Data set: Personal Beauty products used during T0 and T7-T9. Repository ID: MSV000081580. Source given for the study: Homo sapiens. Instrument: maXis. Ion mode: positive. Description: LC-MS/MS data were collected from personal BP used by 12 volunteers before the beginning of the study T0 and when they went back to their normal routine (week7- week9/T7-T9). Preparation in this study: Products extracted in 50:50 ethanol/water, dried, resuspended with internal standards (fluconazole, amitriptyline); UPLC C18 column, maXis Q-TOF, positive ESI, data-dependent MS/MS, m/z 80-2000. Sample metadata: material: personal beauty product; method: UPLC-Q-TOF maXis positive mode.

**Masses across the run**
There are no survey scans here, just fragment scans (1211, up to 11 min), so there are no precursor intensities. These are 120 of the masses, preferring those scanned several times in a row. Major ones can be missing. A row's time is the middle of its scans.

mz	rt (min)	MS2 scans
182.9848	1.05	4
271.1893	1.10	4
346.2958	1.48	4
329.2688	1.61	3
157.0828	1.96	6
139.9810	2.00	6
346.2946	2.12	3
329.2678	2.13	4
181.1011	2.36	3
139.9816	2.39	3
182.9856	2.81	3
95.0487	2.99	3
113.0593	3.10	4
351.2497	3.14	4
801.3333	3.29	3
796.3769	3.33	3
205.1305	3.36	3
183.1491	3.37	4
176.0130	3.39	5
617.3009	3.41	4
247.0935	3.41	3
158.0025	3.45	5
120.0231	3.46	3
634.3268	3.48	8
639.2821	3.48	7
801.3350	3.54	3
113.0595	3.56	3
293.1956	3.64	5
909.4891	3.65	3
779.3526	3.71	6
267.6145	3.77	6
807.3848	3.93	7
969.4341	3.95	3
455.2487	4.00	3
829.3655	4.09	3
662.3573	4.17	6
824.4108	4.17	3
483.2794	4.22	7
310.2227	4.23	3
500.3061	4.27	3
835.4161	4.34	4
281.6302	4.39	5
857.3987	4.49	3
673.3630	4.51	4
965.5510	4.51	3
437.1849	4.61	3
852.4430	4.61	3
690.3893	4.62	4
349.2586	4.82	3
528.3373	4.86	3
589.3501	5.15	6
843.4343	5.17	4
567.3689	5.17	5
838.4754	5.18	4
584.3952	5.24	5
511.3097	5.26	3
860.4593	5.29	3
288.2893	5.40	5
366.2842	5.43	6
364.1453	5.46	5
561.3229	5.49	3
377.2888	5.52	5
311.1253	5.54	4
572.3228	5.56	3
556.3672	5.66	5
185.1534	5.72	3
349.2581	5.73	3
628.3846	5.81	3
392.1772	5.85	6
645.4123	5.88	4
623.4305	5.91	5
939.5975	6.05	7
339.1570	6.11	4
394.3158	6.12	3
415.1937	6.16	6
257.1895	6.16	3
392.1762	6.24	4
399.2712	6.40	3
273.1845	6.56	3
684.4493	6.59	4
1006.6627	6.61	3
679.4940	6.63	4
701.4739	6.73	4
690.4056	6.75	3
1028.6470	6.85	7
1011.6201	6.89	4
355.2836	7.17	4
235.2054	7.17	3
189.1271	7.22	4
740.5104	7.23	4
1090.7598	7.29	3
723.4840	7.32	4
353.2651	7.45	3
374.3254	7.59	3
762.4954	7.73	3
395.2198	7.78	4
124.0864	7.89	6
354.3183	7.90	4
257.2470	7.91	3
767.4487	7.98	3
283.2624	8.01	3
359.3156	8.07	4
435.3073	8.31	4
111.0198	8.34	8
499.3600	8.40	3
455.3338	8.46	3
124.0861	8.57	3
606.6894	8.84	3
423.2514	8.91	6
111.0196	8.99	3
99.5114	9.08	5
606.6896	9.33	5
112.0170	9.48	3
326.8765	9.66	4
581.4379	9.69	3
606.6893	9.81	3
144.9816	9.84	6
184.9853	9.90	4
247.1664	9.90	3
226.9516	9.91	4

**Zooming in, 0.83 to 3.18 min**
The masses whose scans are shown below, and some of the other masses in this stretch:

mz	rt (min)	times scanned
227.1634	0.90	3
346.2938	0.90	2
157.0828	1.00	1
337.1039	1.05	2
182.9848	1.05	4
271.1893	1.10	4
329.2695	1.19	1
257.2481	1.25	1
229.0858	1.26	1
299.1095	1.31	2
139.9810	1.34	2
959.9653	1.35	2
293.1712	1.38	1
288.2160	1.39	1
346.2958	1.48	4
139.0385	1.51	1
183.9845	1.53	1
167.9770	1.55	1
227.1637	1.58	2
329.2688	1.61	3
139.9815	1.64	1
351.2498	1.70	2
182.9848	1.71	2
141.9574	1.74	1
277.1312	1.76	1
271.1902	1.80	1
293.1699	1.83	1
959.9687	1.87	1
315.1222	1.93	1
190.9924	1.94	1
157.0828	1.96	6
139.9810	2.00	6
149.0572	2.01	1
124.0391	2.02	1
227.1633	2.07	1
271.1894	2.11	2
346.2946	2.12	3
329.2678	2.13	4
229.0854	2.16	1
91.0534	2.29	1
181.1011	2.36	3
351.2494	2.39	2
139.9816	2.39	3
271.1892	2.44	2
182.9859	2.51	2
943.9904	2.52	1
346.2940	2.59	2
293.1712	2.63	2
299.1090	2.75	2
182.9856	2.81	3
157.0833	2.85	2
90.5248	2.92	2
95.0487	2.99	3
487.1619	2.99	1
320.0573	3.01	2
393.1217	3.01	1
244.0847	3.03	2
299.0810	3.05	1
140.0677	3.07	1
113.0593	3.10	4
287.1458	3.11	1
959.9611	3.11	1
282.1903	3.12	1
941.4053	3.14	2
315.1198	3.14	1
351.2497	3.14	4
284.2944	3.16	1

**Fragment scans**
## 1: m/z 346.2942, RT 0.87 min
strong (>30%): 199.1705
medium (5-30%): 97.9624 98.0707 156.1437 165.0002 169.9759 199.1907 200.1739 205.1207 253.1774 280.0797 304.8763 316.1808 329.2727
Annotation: Ion formula probably C19H40NO4+. This spectrum alone may not be enough to confirm it. Some main peaks are unassigned, so the spectrum may be mixed.

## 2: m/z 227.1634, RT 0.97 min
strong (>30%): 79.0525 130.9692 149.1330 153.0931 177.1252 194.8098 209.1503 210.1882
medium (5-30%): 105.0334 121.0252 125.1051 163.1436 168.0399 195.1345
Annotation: Ion formula probably C13H23O3+. Some main peaks are unassigned, so the spectrum may be mixed.

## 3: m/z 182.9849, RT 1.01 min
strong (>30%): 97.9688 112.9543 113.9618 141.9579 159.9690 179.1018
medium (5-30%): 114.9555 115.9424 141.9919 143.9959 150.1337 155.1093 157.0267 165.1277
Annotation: Reads as inorganic or metal-containing ion. A better scan would help confirm this.

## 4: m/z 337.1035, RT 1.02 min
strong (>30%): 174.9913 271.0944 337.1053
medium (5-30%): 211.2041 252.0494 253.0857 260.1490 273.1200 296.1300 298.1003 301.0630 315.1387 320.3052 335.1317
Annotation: Ion formula probably C18H18NaO5+. This ion alone may not settle the call. Some main peaks are unassigned, so the spectrum may be mixed.

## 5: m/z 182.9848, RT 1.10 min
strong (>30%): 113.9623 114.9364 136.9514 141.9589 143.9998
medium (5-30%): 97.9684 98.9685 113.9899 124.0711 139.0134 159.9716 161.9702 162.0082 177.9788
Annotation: Reads as inorganic or metal-containing ion. A better scan would help confirm this.

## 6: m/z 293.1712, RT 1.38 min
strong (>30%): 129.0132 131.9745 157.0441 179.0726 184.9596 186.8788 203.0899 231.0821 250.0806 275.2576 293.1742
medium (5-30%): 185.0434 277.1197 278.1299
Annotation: Ion formula probably C15H26NaO4+. This ion alone may not settle the call. Some main peaks are unassigned, so the spectrum may be mixed.

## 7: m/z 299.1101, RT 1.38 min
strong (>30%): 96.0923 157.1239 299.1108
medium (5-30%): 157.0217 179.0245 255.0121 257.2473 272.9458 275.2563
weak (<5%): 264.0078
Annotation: Ion formula C12H20NaO7+; adduct and structure open. This ion alone may not settle the call.

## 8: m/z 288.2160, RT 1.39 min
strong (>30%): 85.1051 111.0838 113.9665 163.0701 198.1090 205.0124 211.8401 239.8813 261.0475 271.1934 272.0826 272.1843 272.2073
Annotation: Ion formula probably C15H30NO4+. A better scan would help confirm this. Some main peaks are unassigned, so the spectrum may be mixed.

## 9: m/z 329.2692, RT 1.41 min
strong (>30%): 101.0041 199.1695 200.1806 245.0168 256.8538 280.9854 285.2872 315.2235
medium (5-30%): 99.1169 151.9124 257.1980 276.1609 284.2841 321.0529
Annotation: Ion formula probably C19H37O4+. This ion alone may not settle the call. Some main peaks are unassigned, so the spectrum may be mixed.

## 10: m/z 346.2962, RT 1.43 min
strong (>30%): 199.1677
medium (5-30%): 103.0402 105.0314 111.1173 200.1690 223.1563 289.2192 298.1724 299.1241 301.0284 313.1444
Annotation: Ion formula probably C19H40NO4+.
Peak assignments: 199.1677: C12H23O2+ | 111.1173: C8H15+ | 103.0402: C4H7O3+

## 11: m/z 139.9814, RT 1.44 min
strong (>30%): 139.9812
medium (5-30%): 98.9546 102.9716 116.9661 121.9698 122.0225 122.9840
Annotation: Reads as inorganic or metal-containing ion. A better scan would help confirm this.

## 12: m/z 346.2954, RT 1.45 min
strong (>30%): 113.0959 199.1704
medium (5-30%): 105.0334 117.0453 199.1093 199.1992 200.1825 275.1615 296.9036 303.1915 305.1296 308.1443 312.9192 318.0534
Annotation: Ion formula probably C19H40NO4+.

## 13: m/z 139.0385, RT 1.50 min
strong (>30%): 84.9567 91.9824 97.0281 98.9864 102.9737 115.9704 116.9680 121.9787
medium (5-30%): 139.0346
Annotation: Ion formula probably C7H7O3+. A better scan would help confirm this. Some main peaks are unassigned, so the spectrum may be mixed.

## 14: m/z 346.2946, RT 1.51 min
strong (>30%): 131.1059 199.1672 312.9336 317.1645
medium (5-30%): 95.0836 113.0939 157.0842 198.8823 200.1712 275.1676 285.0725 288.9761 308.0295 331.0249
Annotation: Ion formula probably C19H40NO4+. Some main peaks are unassigned, so the spectrum may be mixed.

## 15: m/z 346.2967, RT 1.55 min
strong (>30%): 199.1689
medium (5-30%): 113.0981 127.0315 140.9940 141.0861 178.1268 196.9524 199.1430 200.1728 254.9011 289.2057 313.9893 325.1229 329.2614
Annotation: Ion formula probably C19H40NO4+. A better scan would help confirm this. Some main peaks are unassigned, so the spectrum may be mixed.

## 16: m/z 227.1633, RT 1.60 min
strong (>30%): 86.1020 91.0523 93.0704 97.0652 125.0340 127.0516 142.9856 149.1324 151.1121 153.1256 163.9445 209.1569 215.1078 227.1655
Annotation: Ion formula C13H23O3+; adduct and structure open. A better scan would help confirm this. Some main peaks are unassigned, so the spectrum may be mixed.

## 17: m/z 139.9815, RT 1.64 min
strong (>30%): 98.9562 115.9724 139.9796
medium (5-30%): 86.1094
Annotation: Reads as inorganic or metal-containing ion. A better scan would help confirm this.

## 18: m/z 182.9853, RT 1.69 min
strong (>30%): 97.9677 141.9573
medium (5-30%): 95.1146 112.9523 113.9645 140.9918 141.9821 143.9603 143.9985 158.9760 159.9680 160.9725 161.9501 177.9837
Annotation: Reads as inorganic or metal-containing ion. A better scan would help confirm this.

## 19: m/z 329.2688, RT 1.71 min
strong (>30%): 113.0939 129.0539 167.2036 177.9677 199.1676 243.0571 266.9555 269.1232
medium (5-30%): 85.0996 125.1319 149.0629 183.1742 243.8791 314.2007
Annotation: Ion formula probably C19H37O4+. Some main peaks are unassigned, so the spectrum may be mixed.

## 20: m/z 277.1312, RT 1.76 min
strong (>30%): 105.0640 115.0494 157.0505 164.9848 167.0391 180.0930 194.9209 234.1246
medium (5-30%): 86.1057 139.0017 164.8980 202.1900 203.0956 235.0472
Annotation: Neutral losses: HNCO to 234.1246. Low-mass fragments fit 115.0494 C4H7N2O2+.

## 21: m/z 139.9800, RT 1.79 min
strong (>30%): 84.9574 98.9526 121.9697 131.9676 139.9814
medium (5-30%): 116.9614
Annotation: Reads as inorganic or metal-containing ion.

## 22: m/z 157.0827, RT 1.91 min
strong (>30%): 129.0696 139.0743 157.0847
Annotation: Ion formula probably C6H14NaO3+. This ion alone may not settle the call.

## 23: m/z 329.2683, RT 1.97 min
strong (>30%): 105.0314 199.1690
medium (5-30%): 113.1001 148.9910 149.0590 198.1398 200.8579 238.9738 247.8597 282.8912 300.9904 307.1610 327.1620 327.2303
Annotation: Ion formula probably C19H37O4+. Some main peaks are unassigned, so the spectrum may be mixed.

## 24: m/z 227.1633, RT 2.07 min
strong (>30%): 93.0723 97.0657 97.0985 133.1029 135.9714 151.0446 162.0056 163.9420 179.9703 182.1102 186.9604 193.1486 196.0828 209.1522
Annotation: Ion formula C13H23O3+; adduct and structure open. A better scan would help confirm this. Some main peaks are unassigned, so the spectrum may be mixed.

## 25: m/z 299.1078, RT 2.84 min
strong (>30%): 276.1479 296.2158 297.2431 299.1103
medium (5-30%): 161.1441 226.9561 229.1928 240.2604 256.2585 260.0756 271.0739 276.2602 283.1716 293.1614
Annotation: Ion formula probably C12H20NaO7+. A better scan would help confirm this. Some main peaks are unassigned, so the spectrum may be mixed.

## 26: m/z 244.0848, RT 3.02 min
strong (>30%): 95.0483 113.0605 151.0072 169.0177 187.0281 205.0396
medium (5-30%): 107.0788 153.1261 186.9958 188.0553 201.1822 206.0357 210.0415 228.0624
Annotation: Low-mass fragments fit 113.0605 C6H9O2+. Formula candidates: C7H18NO6S+, score 0.10.

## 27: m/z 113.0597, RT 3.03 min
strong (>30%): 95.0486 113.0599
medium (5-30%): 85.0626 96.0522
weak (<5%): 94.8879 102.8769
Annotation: Likely formula C6H8O2 ([M+H]+, ion C6H9O2+). A better scan would help confirm this.
Peak assignments: 113.0599: precursor | 95.0486: C6H7O+
Chance of each structure for C6H8O2 [M+H]+: 1,2-Cyclohexanedione, O=C1CCCCC1=O 15% | 3-Methyl-1,2-cyclopentanedione, CC1CCC(=O)C1=O 6% | 2,5-Dimethylfuran-3(2H)-one, CC1=CC(=O)C(C)O1 4% | none of these 75%

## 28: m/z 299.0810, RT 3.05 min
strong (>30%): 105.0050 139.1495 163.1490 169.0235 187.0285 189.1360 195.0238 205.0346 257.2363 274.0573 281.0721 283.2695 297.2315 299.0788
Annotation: Low-mass fragments fit 169.0235 C6H5N2O4+.

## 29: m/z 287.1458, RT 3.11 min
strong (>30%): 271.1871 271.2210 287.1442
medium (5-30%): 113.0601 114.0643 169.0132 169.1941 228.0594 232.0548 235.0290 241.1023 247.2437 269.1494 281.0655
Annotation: Neutral losses: C2H6O to 241.1023.

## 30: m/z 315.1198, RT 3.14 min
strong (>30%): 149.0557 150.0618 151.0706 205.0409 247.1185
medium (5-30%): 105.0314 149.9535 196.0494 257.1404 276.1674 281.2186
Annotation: Not annotated.

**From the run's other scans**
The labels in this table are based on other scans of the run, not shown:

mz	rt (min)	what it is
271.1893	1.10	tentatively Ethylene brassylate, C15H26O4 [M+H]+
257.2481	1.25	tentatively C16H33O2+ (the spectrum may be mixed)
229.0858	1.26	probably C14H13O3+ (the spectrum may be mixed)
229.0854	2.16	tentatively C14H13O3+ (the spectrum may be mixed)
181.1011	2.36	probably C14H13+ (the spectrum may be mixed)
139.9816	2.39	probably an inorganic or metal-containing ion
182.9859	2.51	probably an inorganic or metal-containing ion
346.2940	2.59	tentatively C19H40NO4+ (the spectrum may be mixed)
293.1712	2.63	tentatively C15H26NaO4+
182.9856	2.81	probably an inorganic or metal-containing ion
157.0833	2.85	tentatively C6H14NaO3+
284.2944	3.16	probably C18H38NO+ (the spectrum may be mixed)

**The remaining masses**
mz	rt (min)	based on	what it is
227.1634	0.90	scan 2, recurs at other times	tentatively C13H23O3+ (the spectrum may be mixed) (perhaps background, or a peak's tail)
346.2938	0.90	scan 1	tentatively C19H40NO4+ (the spectrum may be mixed)
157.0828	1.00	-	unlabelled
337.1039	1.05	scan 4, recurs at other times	tentatively C18H18NaO5+ (the spectrum may be mixed) (perhaps background, or a peak's tail)
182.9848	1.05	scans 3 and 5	probably an inorganic or metal-containing ion
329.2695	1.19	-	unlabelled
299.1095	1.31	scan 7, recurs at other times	probably C12H20NaO7+ (perhaps background, or a peak's tail)
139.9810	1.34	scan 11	probably an inorganic or metal-containing ion
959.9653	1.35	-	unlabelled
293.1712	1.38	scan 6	tentatively C15H26NaO4+ (the spectrum may be mixed)
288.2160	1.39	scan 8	tentatively C15H30NO4+ (the spectrum may be mixed)
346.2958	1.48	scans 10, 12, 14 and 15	tentatively C19H40NO4+
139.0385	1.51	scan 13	tentatively C7H7O3+ (the spectrum may be mixed)
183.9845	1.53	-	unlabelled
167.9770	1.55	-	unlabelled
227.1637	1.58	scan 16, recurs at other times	probably C13H23O3+ (the spectrum may be mixed) (perhaps background, or a peak's tail)
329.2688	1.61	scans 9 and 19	tentatively C19H37O4+ (the spectrum may be mixed)
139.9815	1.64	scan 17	probably an inorganic or metal-containing ion
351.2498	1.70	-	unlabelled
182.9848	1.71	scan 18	probably an inorganic or metal-containing ion
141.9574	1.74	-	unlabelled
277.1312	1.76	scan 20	unlabelled
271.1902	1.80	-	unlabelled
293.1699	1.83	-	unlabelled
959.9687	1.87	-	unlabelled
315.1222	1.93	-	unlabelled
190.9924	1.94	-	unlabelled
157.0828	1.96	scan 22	tentatively C6H14NaO3+
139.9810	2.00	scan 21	probably an inorganic or metal-containing ion
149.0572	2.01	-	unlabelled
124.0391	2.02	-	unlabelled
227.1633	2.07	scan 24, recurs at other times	probably C13H23O3+ (the spectrum may be mixed) (perhaps background, or a peak's tail)
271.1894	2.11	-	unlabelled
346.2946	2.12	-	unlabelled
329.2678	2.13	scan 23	tentatively C19H37O4+ (the spectrum may be mixed)
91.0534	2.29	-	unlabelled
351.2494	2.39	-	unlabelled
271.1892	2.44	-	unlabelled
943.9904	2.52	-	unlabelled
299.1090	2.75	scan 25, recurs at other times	tentatively C12H20NaO7+ (the spectrum may be mixed) (perhaps background, or a peak's tail)
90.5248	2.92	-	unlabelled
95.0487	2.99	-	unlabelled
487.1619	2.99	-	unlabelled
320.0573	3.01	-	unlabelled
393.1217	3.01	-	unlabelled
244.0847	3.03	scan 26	unlabelled
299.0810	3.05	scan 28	unlabelled
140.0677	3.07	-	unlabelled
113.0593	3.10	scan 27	probably C6H8O2 [M+H]+
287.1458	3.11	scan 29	unlabelled
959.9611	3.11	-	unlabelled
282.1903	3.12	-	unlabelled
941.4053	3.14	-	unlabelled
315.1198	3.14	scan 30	unlabelled
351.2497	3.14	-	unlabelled